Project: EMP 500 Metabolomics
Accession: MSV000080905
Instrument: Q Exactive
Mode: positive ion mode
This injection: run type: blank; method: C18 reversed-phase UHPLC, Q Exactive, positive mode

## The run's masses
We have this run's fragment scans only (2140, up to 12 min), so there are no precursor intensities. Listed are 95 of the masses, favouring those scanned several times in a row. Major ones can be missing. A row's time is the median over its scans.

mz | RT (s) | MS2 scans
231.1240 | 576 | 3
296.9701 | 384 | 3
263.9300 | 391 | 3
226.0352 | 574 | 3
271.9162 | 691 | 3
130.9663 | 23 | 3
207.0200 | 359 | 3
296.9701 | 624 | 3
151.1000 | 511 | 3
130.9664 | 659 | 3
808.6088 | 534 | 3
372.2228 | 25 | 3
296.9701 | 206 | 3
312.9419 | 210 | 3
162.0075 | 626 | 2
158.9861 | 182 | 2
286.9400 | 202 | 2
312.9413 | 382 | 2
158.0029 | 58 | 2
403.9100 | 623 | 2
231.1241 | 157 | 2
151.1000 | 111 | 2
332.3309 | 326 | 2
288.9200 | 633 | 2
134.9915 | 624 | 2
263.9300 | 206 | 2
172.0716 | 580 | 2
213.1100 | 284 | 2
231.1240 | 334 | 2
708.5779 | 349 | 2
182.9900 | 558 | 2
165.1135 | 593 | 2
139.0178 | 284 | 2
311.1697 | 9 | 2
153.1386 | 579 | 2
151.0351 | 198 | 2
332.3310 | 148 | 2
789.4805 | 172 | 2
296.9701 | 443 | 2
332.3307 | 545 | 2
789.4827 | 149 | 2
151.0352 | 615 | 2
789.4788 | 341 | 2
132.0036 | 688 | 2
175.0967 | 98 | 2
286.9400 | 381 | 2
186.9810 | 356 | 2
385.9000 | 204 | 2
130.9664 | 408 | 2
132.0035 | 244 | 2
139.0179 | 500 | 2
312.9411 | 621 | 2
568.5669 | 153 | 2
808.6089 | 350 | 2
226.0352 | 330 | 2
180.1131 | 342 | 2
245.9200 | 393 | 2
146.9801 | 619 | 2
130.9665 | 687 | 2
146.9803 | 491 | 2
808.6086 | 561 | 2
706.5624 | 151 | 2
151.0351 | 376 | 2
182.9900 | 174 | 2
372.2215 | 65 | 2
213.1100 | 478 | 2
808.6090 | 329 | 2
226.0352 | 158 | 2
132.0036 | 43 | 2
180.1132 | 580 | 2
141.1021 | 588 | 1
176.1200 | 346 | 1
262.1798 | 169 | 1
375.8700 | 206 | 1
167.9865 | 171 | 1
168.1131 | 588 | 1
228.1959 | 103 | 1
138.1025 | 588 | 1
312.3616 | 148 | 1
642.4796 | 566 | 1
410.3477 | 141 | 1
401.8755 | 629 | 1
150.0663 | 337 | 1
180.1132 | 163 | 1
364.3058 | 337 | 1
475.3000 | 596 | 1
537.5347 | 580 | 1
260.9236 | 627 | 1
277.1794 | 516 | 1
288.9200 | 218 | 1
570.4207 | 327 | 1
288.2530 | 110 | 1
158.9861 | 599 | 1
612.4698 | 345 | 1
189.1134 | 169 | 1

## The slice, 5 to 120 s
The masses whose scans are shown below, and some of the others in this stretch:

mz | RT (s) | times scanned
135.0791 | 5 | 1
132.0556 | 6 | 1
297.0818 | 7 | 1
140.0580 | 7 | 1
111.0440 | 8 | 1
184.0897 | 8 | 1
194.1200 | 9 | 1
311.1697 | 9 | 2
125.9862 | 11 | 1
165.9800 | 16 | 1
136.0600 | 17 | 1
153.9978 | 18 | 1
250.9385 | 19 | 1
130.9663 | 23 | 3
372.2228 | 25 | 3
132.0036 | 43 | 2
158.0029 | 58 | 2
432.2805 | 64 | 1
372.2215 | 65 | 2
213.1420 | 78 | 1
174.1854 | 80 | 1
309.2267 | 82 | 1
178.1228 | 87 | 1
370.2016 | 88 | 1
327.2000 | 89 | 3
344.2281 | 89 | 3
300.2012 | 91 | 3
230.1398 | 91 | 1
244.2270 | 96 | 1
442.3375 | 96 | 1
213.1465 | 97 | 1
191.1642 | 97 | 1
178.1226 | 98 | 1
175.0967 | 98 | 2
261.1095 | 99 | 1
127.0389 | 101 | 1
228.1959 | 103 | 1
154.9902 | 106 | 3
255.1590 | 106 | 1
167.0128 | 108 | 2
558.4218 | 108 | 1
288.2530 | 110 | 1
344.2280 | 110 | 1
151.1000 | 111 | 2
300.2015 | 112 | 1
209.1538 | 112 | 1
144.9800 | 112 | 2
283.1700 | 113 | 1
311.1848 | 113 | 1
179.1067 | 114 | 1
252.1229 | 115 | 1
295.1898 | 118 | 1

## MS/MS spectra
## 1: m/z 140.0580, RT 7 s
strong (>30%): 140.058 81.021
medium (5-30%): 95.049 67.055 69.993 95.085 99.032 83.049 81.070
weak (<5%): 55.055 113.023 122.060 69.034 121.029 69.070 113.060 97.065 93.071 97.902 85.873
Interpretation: Fragments with one fitting formula: 69.034 C4H5O+, 67.055 C5H7+. Formula: undetermined. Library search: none.

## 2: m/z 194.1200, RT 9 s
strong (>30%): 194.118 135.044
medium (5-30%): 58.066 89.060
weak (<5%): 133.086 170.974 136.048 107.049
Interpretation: C11H16NO2+; most likely C11H15NO2 as [M+H]+. No structure assigned. (p = 0.84).
Assigned peaks:
58.066 C3H8N+
107.049 C7H7O+
135.044 C8H7O2+
194.118 C11H16NO2+ (precursor)
Structure candidates for C11H15NO2 [M+H]+, most likely first:
Butyl 4-aminobenzoate, CCCCOC(=O)c1ccc(N)cc1 0.20
pentyl pyridine-4-carboxylate, CCCCCOC(=O)c1ccncc1 0.04
none of these 0.76

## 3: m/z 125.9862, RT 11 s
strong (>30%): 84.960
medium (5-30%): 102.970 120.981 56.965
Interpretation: Reads as calcium adduct ion (CaC3H4NO2+). (p = 0.65)

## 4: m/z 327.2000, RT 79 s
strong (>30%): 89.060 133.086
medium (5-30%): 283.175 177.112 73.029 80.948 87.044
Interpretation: heptaethylene glycol, OCCOCCOCCOCCOCCOCCOCCO; C14H30O8, [M+H]+. No standard was run. (p = 0.99). Class: Organooxygen compounds.
Assigned peaks:
73.029 C3H5O2+
87.044 C4H7O2+
89.060 C4H9O2+ from *CCOCCO
133.086 C6H13O3+ from *CCOCCOCCO
177.112 C8H17O4+ from *CCOCCOCCOCCO
283.175 C12H27O7+
Structure candidates for C14H30O8 [M+H]+, most likely first:
heptaethylene glycol, OCCOCCOCCOCCOCCOCCOCCO 0.99
none of these 0.01

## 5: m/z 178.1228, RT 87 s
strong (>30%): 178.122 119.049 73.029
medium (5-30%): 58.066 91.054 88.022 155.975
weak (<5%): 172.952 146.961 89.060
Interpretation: Composition C11H16NO+; not identified further. (p = 1.00).
Assigned peaks:
58.066 C3H8N+
91.054 C7H7+
119.049 C8H7O+
178.122 C11H16NO+ (precursor)
Structure candidates for C11H16NO [M]+, most likely first:
trimethyl(phenacyl)azanium, C[N+](C)(C)CC(=O)c1ccccc1 0.23
(2-formylphenyl)methyl-trimethylazanium, C[N+](C)(C)Cc1ccccc1C=O 0.14
(3-formylphenyl)methyl-trimethylazanium, C[N+](C)(C)Cc1cccc(C=O)c1 0.10
(4-formylphenyl)methyl-trimethylazanium, C[N+](C)(C)Cc1ccc(C=O)cc1 0.03
none of these 0.50

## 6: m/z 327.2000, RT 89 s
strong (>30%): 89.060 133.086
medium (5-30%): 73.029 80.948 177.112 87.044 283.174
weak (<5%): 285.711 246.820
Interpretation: heptaethylene glycol, OCCOCCOCCOCCOCCOCCOCCO; C14H30O8, [M+H]+. No standard was run. (p = 0.99). Class: Organooxygen compounds.
Assigned peaks:
73.029 C3H5O2+
87.044 C4H7O2+
89.060 C4H9O2+ from *CCOCCO
133.086 C6H13O3+ from *CCOCCOCCO
177.112 C8H17O4+ from *CCOCCOCCOCCO
283.174 C12H27O7+
Structure candidates for C14H30O8 [M+H]+, most likely first:
heptaethylene glycol, OCCOCCOCCOCCOCCOCCOCCO 0.99
none of these 0.01

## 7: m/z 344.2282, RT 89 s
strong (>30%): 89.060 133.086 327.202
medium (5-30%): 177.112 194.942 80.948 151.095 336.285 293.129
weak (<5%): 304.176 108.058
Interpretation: heptaethylene glycol, OCCOCCOCCOCCOCCOCCOCCO; C14H30O8, [M+NH4]+. No standard was run. (p = 0.93). Class: Organooxygen compounds.
Assigned peaks:
89.060 C4H9O2+ from *CCOCCO
133.086 C6H13O3+ from *CCOCCOCCO
177.112 C8H17O4+ from *CCOCCOCCOCCO
327.202 C14H31O8+
Structure candidates for C14H30O8 [M+NH4]+, most likely first:
heptaethylene glycol, OCCOCCOCCOCCOCCOCCOCCO 0.93
none of these 0.07

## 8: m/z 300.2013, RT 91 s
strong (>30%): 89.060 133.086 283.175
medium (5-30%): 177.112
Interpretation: Hexaethylene glycol, OCCOCCOCCOCCOCCOCCO; C12H26O7, [M+NH4]+. No standard was run. (p = 0.94). Class: Organooxygen compounds.
Assigned peaks:
89.060 C4H9O2+ from *CCOCCO
133.086 C6H13O3+ from *CCOCCOCCO
283.175 C12H27O7+
Structure candidates for C12H26O7 [M+NH4]+, most likely first:
Hexaethylene glycol, OCCOCCOCCOCCOCCOCCO 0.94
none of these 0.06

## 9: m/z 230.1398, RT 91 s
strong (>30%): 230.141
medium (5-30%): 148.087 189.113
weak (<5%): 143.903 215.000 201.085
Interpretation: Composition C12H16N5+; not identified further. (p = 0.93).
Assigned peaks:
148.087 C8H10N3+
189.113 C10H13N4+
230.141 C12H16N5+ (precursor)

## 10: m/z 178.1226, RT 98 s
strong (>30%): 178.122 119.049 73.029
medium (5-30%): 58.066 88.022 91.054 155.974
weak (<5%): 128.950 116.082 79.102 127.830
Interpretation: Composition C11H16NO+; not identified further. (p = 1.00).
Assigned peaks:
58.066 C3H8N+
91.054 C7H7+
119.049 C8H7O+
178.122 C11H16NO+ (precursor)
Structure candidates for C11H16NO [M]+, most likely first:
trimethyl(phenacyl)azanium, C[N+](C)(C)CC(=O)c1ccccc1 0.23
(2-formylphenyl)methyl-trimethylazanium, C[N+](C)(C)Cc1ccccc1C=O 0.14
(3-formylphenyl)methyl-trimethylazanium, C[N+](C)(C)Cc1cccc(C=O)c1 0.10
(4-formylphenyl)methyl-trimethylazanium, C[N+](C)(C)Cc1ccc(C=O)cc1 0.03
none of these 0.50

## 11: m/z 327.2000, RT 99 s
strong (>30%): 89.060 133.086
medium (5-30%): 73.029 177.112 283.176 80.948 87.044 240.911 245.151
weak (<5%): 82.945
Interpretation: heptaethylene glycol, OCCOCCOCCOCCOCCOCCOCCO; C14H30O8, [M+H]+. No standard was run. (p = 0.99). Class: Organooxygen compounds.
Assigned peaks:
73.029 C3H5O2+
87.044 C4H7O2+
89.060 C4H9O2+ from *CCOCCO
133.086 C6H13O3+ from *CCOCCOCCO
177.112 C8H17O4+ from *CCOCCOCCOCCO
283.176 C12H27O7+
Structure candidates for C14H30O8 [M+H]+, most likely first:
heptaethylene glycol, OCCOCCOCCOCCOCCOCCOCCO 0.99
none of these 0.01

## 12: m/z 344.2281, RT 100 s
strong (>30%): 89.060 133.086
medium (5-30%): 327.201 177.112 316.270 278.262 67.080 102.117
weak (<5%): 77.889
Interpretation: heptaethylene glycol, OCCOCCOCCOCCOCCOCCOCCO; C14H30O8, [M+NH4]+. No standard was run. (p = 0.94). Class: Organooxygen compounds.
Assigned peaks:
89.060 C4H9O2+ from *CCOCCO
133.086 C6H13O3+ from *CCOCCOCCO
177.112 C8H17O4+ from *CCOCCOCCOCCO
327.201 C14H31O8+
Structure candidates for C14H30O8 [M+NH4]+, most likely first:
heptaethylene glycol, OCCOCCOCCOCCOCCOCCOCCO 0.94
none of these 0.06

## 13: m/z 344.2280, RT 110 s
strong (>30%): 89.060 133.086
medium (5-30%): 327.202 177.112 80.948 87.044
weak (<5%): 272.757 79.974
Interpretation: heptaethylene glycol, OCCOCCOCCOCCOCCOCCOCCO; C14H30O8, [M+NH4]+. No standard was run. (p = 0.95). Class: Organooxygen compounds.
Assigned peaks:
87.044 C4H7O2+
89.060 C4H9O2+ from *CCOCCO
133.086 C6H13O3+ from *CCOCCOCCO
177.112 C8H17O4+ from *CCOCCOCCOCCO
327.202 C14H31O8+
Structure candidates for C14H30O8 [M+NH4]+, most likely first:
heptaethylene glycol, OCCOCCOCCOCCOCCOCCOCCO 0.95
none of these 0.05

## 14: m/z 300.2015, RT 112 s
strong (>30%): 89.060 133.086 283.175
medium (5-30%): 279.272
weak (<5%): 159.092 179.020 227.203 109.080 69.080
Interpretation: Hexaethylene glycol, OCCOCCOCCOCCOCCOCCO; C12H26O7, [M+NH4]+. No standard was run. (p = 0.92). Class: Organooxygen compounds.
Assigned peaks:
89.060 C4H9O2+ from *CCOCCO
133.086 C6H13O3+ from *CCOCCOCCO
283.175 C12H27O7+
Structure candidates for C12H26O7 [M+NH4]+, most likely first:
Hexaethylene glycol, OCCOCCOCCOCCOCCOCCO 0.92
none of these 0.08

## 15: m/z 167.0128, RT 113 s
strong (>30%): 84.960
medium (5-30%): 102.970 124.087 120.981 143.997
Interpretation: Likely inorganic or metal-containing ion. (p = 0.80)

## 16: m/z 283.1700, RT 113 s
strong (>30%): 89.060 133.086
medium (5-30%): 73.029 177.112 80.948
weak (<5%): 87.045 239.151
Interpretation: Fragments with one fitting formula: 89.060 C4H9O2+, 73.029 C3H5O2+. Formula: undetermined. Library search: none.

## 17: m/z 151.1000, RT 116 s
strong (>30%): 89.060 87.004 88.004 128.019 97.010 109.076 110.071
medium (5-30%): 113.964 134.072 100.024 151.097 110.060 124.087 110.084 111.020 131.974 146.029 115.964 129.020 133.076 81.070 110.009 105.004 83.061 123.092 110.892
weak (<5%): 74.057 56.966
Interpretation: Fragments with one fitting formula: 109.076 C6H9N2+, 83.061 C4H7N2+, 81.070 C6H9+. Formula: undetermined. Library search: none.

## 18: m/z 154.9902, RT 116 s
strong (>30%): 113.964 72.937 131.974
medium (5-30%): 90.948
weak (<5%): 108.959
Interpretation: Likely inorganic or metal-containing ion. (p = 0.80)

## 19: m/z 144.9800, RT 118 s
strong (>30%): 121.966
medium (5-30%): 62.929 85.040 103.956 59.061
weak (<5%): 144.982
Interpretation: Formula: undetermined. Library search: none.

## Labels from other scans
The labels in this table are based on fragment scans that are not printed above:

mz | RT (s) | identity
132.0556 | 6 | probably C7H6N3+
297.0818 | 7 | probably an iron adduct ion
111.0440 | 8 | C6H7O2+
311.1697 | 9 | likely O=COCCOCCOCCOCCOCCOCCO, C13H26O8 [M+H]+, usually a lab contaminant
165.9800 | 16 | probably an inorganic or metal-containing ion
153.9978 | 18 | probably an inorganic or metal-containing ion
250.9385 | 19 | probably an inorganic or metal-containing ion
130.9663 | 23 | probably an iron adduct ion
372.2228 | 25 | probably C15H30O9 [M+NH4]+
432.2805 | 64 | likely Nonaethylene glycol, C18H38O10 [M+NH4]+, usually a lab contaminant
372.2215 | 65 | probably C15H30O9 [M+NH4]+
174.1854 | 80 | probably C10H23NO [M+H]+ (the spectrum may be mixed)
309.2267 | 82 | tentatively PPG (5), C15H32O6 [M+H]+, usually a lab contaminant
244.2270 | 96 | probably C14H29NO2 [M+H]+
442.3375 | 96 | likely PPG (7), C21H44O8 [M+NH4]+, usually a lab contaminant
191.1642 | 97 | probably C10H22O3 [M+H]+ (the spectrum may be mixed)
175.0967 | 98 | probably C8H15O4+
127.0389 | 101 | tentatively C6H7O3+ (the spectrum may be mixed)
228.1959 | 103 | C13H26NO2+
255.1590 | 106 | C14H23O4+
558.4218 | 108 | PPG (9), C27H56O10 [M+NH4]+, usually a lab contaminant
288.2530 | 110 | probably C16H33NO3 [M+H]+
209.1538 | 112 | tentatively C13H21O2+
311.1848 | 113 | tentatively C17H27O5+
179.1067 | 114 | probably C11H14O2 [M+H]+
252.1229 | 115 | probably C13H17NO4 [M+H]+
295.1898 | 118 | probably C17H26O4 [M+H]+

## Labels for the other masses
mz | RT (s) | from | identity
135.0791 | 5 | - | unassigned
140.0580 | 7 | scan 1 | unassigned
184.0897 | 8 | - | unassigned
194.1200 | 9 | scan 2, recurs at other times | probably C11H15NO2 [M+H]+ (perhaps background, or a peak's tail)
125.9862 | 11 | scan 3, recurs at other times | probably a calcium adduct ion (perhaps background, or a peak's tail)
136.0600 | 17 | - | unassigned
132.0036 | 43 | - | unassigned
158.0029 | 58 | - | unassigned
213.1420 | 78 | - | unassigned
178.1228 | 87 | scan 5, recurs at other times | C11H16NO+ (perhaps background, or a peak's tail)
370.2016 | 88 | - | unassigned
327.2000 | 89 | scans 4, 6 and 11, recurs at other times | heptaethylene glycol, C14H30O8 [M+H]+, usually a lab contaminant (perhaps background, or a peak's tail)
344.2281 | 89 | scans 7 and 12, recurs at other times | heptaethylene glycol, C14H30O8 [M+NH4]+, usually a lab contaminant (perhaps background, or a peak's tail)
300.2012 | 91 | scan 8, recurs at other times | Hexaethylene glycol, C12H26O7 [M+NH4]+, usually a lab contaminant (perhaps background, or a peak's tail)
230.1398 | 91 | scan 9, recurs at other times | C12H16N5+ (perhaps background, or a peak's tail)
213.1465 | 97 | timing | probably [M+Na]+ of the molecule that gives 191.1642 (C10H22O3)
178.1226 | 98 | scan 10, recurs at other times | C11H16NO+ (perhaps background, or a peak's tail)
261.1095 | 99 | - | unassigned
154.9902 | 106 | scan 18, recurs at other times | probably an inorganic or metal-containing ion (perhaps background, or a peak's tail)
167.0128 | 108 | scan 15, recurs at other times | probably an inorganic or metal-containing ion (perhaps background, or a peak's tail)
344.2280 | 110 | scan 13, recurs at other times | heptaethylene glycol, C14H30O8 [M+NH4]+, usually a lab contaminant (perhaps background, or a peak's tail)
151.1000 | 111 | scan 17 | unassigned
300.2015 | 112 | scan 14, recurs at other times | Hexaethylene glycol, C12H26O7 [M+NH4]+, usually a lab contaminant (perhaps background, or a peak's tail)
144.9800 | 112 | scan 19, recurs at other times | unassigned (perhaps background, or a peak's tail)
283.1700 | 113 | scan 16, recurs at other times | unassigned (perhaps background, or a peak's tail)

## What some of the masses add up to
- At 97 s, 2 masses probably come from one molecule, C10H22O3: 191.1642 [M+H]+ and 213.1465 [M+Na]+.